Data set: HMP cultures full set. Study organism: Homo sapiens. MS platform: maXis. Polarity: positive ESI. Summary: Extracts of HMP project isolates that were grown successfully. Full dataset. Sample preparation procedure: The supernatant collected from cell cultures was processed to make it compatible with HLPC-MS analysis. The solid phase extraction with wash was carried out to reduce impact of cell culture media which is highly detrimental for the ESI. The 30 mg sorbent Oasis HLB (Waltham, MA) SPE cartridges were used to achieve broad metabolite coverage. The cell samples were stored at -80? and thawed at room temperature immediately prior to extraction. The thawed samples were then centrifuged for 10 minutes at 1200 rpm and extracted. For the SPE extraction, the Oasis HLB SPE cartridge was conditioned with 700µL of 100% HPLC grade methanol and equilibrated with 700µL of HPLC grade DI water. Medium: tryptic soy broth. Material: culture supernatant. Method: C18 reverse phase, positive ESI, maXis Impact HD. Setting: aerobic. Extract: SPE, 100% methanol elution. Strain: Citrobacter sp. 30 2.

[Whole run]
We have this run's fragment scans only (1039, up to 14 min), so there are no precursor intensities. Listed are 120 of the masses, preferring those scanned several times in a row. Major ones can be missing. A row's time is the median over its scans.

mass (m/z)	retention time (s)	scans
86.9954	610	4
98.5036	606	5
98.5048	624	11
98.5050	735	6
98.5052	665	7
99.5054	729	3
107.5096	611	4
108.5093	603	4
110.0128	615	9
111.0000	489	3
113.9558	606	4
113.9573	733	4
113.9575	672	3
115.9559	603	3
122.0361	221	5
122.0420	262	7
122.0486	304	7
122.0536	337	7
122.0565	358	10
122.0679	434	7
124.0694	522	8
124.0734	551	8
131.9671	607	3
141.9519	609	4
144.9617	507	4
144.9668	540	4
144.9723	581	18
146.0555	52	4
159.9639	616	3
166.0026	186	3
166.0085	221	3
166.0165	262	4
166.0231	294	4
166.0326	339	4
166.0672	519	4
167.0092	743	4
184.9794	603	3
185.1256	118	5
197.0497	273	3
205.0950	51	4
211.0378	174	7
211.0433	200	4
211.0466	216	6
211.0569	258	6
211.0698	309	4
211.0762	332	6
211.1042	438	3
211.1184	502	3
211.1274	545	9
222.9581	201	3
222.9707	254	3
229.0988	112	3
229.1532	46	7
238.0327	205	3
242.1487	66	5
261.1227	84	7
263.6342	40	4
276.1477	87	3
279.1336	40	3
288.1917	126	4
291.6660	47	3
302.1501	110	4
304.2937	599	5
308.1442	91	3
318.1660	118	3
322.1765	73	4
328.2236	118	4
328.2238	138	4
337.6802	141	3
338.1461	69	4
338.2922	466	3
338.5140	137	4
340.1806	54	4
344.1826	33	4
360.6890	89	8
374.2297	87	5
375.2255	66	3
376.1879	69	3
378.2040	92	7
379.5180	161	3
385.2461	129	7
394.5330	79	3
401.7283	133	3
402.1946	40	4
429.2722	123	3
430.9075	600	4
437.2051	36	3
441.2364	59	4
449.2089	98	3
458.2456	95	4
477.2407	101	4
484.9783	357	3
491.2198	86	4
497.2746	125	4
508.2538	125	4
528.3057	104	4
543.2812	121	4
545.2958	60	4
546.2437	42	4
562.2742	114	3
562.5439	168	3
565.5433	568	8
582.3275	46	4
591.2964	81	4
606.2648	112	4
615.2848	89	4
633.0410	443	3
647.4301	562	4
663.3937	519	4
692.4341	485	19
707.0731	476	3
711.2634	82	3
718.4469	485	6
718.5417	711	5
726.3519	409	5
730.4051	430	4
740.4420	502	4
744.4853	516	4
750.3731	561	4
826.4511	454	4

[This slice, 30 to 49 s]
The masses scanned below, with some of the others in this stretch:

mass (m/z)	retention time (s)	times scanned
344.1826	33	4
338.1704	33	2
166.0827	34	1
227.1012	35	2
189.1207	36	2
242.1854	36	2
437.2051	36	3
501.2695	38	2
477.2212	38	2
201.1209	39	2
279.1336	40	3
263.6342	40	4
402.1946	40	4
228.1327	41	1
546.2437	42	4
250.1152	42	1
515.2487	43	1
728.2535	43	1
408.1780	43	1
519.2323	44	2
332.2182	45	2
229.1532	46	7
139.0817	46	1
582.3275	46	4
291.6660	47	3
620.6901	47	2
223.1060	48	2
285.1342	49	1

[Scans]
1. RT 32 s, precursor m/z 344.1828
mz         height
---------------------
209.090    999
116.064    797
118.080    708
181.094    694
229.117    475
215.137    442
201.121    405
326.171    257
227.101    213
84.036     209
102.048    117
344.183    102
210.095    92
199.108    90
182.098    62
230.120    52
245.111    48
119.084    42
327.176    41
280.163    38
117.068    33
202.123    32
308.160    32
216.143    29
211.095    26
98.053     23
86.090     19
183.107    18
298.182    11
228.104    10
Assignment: Ion C15H26N3O6+, likely [M+H]+ of C15H25N3O6; structure open.
Assigned peaks: 199.108 C9H15N2O3+ | 209.090 C10H13N2O3+ | 215.137 C10H19N2O3+ | 227.101 C10H15N2O4+ | 229.117 C10H17N2O4+ | 245.111 C10H17N2O5+ loss of C5H9NO | 326.171 C15H24N3O5+ loss of H2O | 344.183 precursor

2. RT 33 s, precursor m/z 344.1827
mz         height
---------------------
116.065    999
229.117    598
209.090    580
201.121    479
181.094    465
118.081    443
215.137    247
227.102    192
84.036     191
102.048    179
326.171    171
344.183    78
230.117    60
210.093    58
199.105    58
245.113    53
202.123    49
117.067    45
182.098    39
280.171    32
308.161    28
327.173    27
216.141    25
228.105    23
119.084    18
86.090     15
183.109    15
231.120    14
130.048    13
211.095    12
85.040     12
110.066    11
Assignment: Ion C15H26N3O6+, likely [M+H]+ of C15H25N3O6; structure open.

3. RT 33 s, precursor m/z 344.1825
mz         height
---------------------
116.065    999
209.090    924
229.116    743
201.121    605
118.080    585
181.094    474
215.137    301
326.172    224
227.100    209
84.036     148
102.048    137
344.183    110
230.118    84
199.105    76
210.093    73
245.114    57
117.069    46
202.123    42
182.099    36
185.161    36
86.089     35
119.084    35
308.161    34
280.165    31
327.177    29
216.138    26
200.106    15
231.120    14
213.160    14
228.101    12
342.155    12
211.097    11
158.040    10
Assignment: Ion C15H26N3O6+, likely [M+H]+ of C15H25N3O6; structure open.
Assigned peaks: 209.090 C10H13N2O3+ | 215.137 C10H19N2O3+ | 227.100 C10H15N2O4+ | 229.116 C10H17N2O4+ | 245.114 C10H17N2O5+ loss of C5H9NO | 326.172 C15H24N3O5+ loss of H2O | 344.183 precursor

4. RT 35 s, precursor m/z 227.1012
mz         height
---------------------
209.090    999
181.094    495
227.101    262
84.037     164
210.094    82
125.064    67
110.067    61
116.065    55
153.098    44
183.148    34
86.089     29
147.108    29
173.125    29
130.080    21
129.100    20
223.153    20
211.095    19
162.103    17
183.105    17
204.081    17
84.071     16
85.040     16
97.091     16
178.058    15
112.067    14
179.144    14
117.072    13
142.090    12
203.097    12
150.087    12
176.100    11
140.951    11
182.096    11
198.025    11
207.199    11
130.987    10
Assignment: Ion C10H15N2O4+, likely [M+H]+ of C10H14N2O4; structure open. This scan alone may not settle the call.
Assigned peaks: 209.090 C10H13N2O3+ loss of H2O | 227.101 precursor

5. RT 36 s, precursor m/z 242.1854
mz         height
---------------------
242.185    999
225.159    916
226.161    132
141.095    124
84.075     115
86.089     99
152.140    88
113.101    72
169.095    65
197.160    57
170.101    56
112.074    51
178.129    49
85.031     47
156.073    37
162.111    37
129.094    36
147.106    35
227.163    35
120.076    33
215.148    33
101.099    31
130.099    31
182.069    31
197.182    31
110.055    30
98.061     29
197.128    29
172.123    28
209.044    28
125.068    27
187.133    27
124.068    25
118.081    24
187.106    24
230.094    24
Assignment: Best ion formula, uncertain: C12H24N3O2+. This scan alone may not settle the call.
Assigned peaks: 225.159 C12H21N2O2+ loss of NH3 | 242.185 precursor
Ranked candidates for C12H23N3O2 [M+H]+: 3-(4-aminobutyl)-6-(2-methylpropyl)piperazine-2,5-dione, CC(C)CC1NC(=O)C(CCCCN)NC1=O (0.14) | something else (0.86)

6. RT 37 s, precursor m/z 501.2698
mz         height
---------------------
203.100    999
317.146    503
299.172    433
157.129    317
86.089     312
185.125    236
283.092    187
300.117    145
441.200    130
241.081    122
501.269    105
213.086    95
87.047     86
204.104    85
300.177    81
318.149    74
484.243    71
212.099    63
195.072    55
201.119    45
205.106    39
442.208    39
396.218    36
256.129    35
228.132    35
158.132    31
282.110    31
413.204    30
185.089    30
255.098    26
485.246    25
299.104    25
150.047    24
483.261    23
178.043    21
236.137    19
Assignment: Ion C21H37N6O8+, likely [M+H]+ of C21H36N6O8; structure open. This scan alone may not settle the call.
Assigned peaks: 195.072 C4H11N4O5+ | 283.092 C12H15N2O6+ | 300.117 C12H18N3O6+ | 317.146 C12H21N4O6+ | 501.269 precursor

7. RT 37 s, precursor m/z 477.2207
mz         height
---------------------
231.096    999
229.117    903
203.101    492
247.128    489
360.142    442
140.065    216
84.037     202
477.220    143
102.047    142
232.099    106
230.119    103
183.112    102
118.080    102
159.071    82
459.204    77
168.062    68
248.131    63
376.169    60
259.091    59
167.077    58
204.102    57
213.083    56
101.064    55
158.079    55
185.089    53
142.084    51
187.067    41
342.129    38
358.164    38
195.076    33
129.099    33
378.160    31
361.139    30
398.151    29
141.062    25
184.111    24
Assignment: Ion C19H33N4O10+, likely [M+H]+ of C19H32N4O10; structure open. Class: Polypeptides.
Assigned peaks: 102.047 C8H6+• | 168.062 C3H10N3O5+ | 183.112 C9H15N2O2+ | 203.101 C8H15N2O4+ | 213.083 C4H13N4O6+ | 229.117 C10H17N2O4+ | 231.096 C9H15N2O5+ | 247.128 C10H19N2O5+ | 259.091 C10H15N2O6+ | 376.169 C15H26N3O8+ | 459.204 C19H31N4O9+ loss of H2O | 477.220 precursor
Ranked candidates for C19H32N4O10 [M+H]+: CC(C)C(NC(=O)C(CCC(=O)O)NC(=O)C(CCC(=O)O)NC(=O)C(N)C(C)O)C(=O)O (in silico) (0.13) | something else (0.87)

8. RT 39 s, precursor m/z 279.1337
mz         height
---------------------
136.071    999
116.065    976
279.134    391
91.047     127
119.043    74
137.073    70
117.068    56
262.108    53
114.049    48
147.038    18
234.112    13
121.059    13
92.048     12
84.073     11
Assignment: Best ion formula, uncertain: C14H19N2O4+. This scan alone may not settle the call. Much of the strong signal is not assigned to this ion.

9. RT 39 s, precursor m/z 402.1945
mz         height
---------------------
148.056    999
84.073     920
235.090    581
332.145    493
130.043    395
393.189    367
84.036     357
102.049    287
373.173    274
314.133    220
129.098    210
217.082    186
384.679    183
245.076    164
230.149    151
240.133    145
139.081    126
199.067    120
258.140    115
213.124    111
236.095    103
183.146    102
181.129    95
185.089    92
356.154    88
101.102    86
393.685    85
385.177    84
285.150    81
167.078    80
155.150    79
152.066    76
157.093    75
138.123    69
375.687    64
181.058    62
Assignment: Best ion formula, uncertain: C15H32NO11+. May be an in-source fragment. Much of the strong signal is not assigned to this ion.

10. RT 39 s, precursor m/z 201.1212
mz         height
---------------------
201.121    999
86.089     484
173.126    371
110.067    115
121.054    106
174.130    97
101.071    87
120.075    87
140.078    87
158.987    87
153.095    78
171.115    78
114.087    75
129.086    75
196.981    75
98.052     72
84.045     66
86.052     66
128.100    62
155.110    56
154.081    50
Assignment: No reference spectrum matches. No confident formula. Neutral losses: CO to 173.126. Small ions: 101.071 C4H9N2O+.

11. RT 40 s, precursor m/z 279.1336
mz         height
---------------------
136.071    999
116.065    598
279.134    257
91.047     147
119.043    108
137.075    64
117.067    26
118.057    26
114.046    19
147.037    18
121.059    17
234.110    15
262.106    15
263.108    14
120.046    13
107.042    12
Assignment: The ion is C14H19N2O4+. This scan alone may not settle the call. Much of the strong signal is not assigned to this ion.

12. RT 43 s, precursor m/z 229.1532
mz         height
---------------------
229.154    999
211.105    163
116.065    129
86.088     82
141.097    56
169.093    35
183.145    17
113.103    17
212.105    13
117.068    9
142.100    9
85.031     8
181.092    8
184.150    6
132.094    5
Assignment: The ion is C11H21N2O3+. This scan alone may not settle the call.

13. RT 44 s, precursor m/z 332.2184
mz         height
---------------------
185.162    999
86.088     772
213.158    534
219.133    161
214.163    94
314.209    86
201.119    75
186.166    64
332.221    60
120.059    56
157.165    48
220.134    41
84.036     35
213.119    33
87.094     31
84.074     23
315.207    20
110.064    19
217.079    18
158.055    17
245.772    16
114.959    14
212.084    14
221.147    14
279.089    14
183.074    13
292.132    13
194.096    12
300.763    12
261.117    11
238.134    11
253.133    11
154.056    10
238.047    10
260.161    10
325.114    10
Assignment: The ion is C15H30N3O5+. This scan alone may not settle the call.

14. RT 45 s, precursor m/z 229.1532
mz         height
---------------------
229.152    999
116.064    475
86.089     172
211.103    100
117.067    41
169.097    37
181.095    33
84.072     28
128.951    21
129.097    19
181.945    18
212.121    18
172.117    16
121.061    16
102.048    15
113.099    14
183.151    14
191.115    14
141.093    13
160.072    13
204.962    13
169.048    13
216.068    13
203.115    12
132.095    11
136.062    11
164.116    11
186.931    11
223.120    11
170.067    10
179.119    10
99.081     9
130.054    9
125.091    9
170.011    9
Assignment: Best ion formula, uncertain: C11H21N2O3+. This scan alone may not settle the call.

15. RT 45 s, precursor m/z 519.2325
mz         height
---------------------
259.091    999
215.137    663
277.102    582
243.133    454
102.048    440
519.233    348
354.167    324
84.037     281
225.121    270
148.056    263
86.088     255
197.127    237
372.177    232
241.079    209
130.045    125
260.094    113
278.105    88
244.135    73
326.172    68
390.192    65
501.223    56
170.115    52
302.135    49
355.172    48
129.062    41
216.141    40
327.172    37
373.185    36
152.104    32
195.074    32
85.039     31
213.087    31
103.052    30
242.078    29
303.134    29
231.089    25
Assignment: Ion C21H35N4O11+, likely [M+H]+ of C21H34N4O11; structure open. This scan alone may not settle the call.
Assigned peaks: 197.127 C10H17N2O2+ | 215.137 C10H19N2O3+ | 243.133 C11H19N2O4+ | 259.091 C10H15N2O6+ | 277.102 C10H17N2O7+ | 302.135 C12H20N3O6+ | 372.177 C16H26N3O7+ | 519.233 precursor
Ranked candidates for C21H34N4O11 [M+H]+: CC(C)CC(NC(=O)C(N)CCC(=O)O)C(=O)NC(CCC(=O)O)C(=O)NC(CCC(=O)O)C(=O)O (in silico) (0.11) | something else (0.89)

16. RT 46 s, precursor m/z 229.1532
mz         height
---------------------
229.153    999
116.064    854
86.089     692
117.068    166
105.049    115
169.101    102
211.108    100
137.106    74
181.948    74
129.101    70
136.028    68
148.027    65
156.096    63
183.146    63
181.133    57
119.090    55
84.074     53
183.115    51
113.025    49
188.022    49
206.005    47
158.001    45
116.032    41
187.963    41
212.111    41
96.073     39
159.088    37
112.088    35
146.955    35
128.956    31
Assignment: Best ion formula, uncertain: C11H21N2O3+. This scan alone may not settle the call. Much of the strong signal is not assigned to this ion.

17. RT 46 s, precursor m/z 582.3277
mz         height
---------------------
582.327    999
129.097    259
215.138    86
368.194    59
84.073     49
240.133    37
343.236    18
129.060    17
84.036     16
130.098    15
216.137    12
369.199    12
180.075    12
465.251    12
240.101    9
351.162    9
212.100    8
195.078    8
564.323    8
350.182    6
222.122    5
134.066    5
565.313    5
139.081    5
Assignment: Ion C26H44N7O8+, likely [M+H]+ of C26H43N7O8; structure open.

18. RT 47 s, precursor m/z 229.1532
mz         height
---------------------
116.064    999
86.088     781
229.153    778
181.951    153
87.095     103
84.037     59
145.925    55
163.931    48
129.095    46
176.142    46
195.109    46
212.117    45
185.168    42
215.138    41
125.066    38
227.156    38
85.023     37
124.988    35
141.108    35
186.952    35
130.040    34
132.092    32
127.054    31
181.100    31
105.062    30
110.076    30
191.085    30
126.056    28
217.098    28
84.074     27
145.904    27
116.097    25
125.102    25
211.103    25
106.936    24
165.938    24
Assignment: Best ion formula, uncertain: C11H21N2O3+. This scan alone may not settle the call. Much of the strong signal is not assigned to this ion.

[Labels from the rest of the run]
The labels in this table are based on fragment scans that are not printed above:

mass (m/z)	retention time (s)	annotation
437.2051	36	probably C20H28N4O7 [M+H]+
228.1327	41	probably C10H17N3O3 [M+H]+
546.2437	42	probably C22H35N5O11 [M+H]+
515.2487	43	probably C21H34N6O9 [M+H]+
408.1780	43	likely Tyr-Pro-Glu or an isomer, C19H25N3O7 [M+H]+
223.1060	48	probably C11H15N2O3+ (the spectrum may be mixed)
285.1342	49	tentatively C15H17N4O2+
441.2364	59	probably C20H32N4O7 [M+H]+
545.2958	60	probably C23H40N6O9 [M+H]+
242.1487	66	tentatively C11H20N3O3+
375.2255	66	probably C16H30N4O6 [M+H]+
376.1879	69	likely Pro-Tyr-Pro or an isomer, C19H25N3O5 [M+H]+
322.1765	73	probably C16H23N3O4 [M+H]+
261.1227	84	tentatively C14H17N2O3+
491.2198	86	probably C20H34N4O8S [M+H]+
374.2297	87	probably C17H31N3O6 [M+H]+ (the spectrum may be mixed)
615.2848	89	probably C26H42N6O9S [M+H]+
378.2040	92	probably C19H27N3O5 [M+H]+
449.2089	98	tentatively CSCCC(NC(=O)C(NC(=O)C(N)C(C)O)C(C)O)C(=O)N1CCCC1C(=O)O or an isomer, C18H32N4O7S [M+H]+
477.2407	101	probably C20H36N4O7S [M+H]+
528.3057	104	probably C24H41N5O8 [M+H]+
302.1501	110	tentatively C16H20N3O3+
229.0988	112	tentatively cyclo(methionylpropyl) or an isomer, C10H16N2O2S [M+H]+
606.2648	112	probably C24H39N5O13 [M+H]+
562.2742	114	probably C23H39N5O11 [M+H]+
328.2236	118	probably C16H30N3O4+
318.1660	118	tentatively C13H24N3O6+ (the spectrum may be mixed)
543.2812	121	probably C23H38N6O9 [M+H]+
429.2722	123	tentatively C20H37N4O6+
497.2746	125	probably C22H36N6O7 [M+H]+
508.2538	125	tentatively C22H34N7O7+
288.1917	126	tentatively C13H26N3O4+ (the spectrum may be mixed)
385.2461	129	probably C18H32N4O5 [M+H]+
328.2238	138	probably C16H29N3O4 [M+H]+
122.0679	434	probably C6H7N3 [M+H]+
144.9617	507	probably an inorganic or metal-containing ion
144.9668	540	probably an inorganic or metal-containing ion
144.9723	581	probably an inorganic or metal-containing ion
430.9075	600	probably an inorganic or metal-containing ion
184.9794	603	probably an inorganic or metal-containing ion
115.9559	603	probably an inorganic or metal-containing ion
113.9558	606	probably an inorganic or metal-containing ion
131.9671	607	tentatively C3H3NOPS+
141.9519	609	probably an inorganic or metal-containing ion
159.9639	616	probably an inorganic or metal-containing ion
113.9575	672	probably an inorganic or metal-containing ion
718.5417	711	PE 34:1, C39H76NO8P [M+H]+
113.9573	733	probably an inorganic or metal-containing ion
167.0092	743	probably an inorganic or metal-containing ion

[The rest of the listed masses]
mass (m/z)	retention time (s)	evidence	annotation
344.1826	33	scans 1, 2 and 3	probably C15H25N3O6 [M+H]+
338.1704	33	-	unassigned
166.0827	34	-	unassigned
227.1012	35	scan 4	probably C10H14N2O4 [M+H]+
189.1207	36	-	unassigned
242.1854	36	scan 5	tentatively C12H24N3O2+
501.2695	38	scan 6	probably C21H36N6O8 [M+H]+
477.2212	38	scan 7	probably C19H32N4O10 [M+H]+
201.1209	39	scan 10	unassigned
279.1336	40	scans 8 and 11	tentatively C14H19N2O4+ (the spectrum may be mixed)
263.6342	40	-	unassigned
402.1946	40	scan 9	tentatively C15H32NO11+ (the spectrum may be mixed)
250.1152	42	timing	probably [M+Na]+ of the molecule that gives 228.1327 (C10H17N3O3)
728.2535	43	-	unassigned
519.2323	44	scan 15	probably C21H34N4O11 [M+H]+
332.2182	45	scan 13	probably C15H30N3O5+
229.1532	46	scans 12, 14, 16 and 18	probably C11H21N2O3+
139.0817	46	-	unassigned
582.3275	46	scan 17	probably C26H43N7O8 [M+H]+
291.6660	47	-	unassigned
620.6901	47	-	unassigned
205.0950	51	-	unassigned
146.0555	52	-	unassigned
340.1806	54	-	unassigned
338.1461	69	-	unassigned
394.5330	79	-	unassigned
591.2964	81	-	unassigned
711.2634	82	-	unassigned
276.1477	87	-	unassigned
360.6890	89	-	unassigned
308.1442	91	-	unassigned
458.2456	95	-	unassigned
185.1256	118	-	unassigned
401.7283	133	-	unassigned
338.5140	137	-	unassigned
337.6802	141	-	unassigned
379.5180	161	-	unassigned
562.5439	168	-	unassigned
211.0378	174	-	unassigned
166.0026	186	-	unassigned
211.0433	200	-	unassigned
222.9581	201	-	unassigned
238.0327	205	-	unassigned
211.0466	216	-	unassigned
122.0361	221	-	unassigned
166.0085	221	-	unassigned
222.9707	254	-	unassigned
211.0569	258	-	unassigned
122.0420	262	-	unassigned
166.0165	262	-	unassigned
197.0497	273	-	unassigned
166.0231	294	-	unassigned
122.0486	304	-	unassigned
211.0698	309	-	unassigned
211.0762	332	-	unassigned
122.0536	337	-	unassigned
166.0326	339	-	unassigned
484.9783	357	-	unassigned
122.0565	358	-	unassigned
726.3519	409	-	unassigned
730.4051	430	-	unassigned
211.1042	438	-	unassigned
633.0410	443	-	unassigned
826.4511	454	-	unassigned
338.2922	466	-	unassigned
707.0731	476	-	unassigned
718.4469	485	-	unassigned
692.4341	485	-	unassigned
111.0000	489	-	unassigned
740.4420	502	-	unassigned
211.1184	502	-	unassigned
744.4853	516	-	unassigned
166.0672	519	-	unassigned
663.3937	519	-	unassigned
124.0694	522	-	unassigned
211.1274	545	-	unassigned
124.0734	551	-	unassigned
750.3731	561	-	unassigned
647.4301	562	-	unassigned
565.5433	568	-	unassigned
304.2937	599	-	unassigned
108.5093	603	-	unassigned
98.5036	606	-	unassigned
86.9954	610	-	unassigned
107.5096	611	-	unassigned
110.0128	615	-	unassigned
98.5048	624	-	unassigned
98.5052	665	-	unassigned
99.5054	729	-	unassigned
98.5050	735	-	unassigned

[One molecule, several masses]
- At 41 s, 2 masses probably come from one molecule, C10H17N3O3: 228.1327 [M+H]+ and 250.1152 [M+Na]+.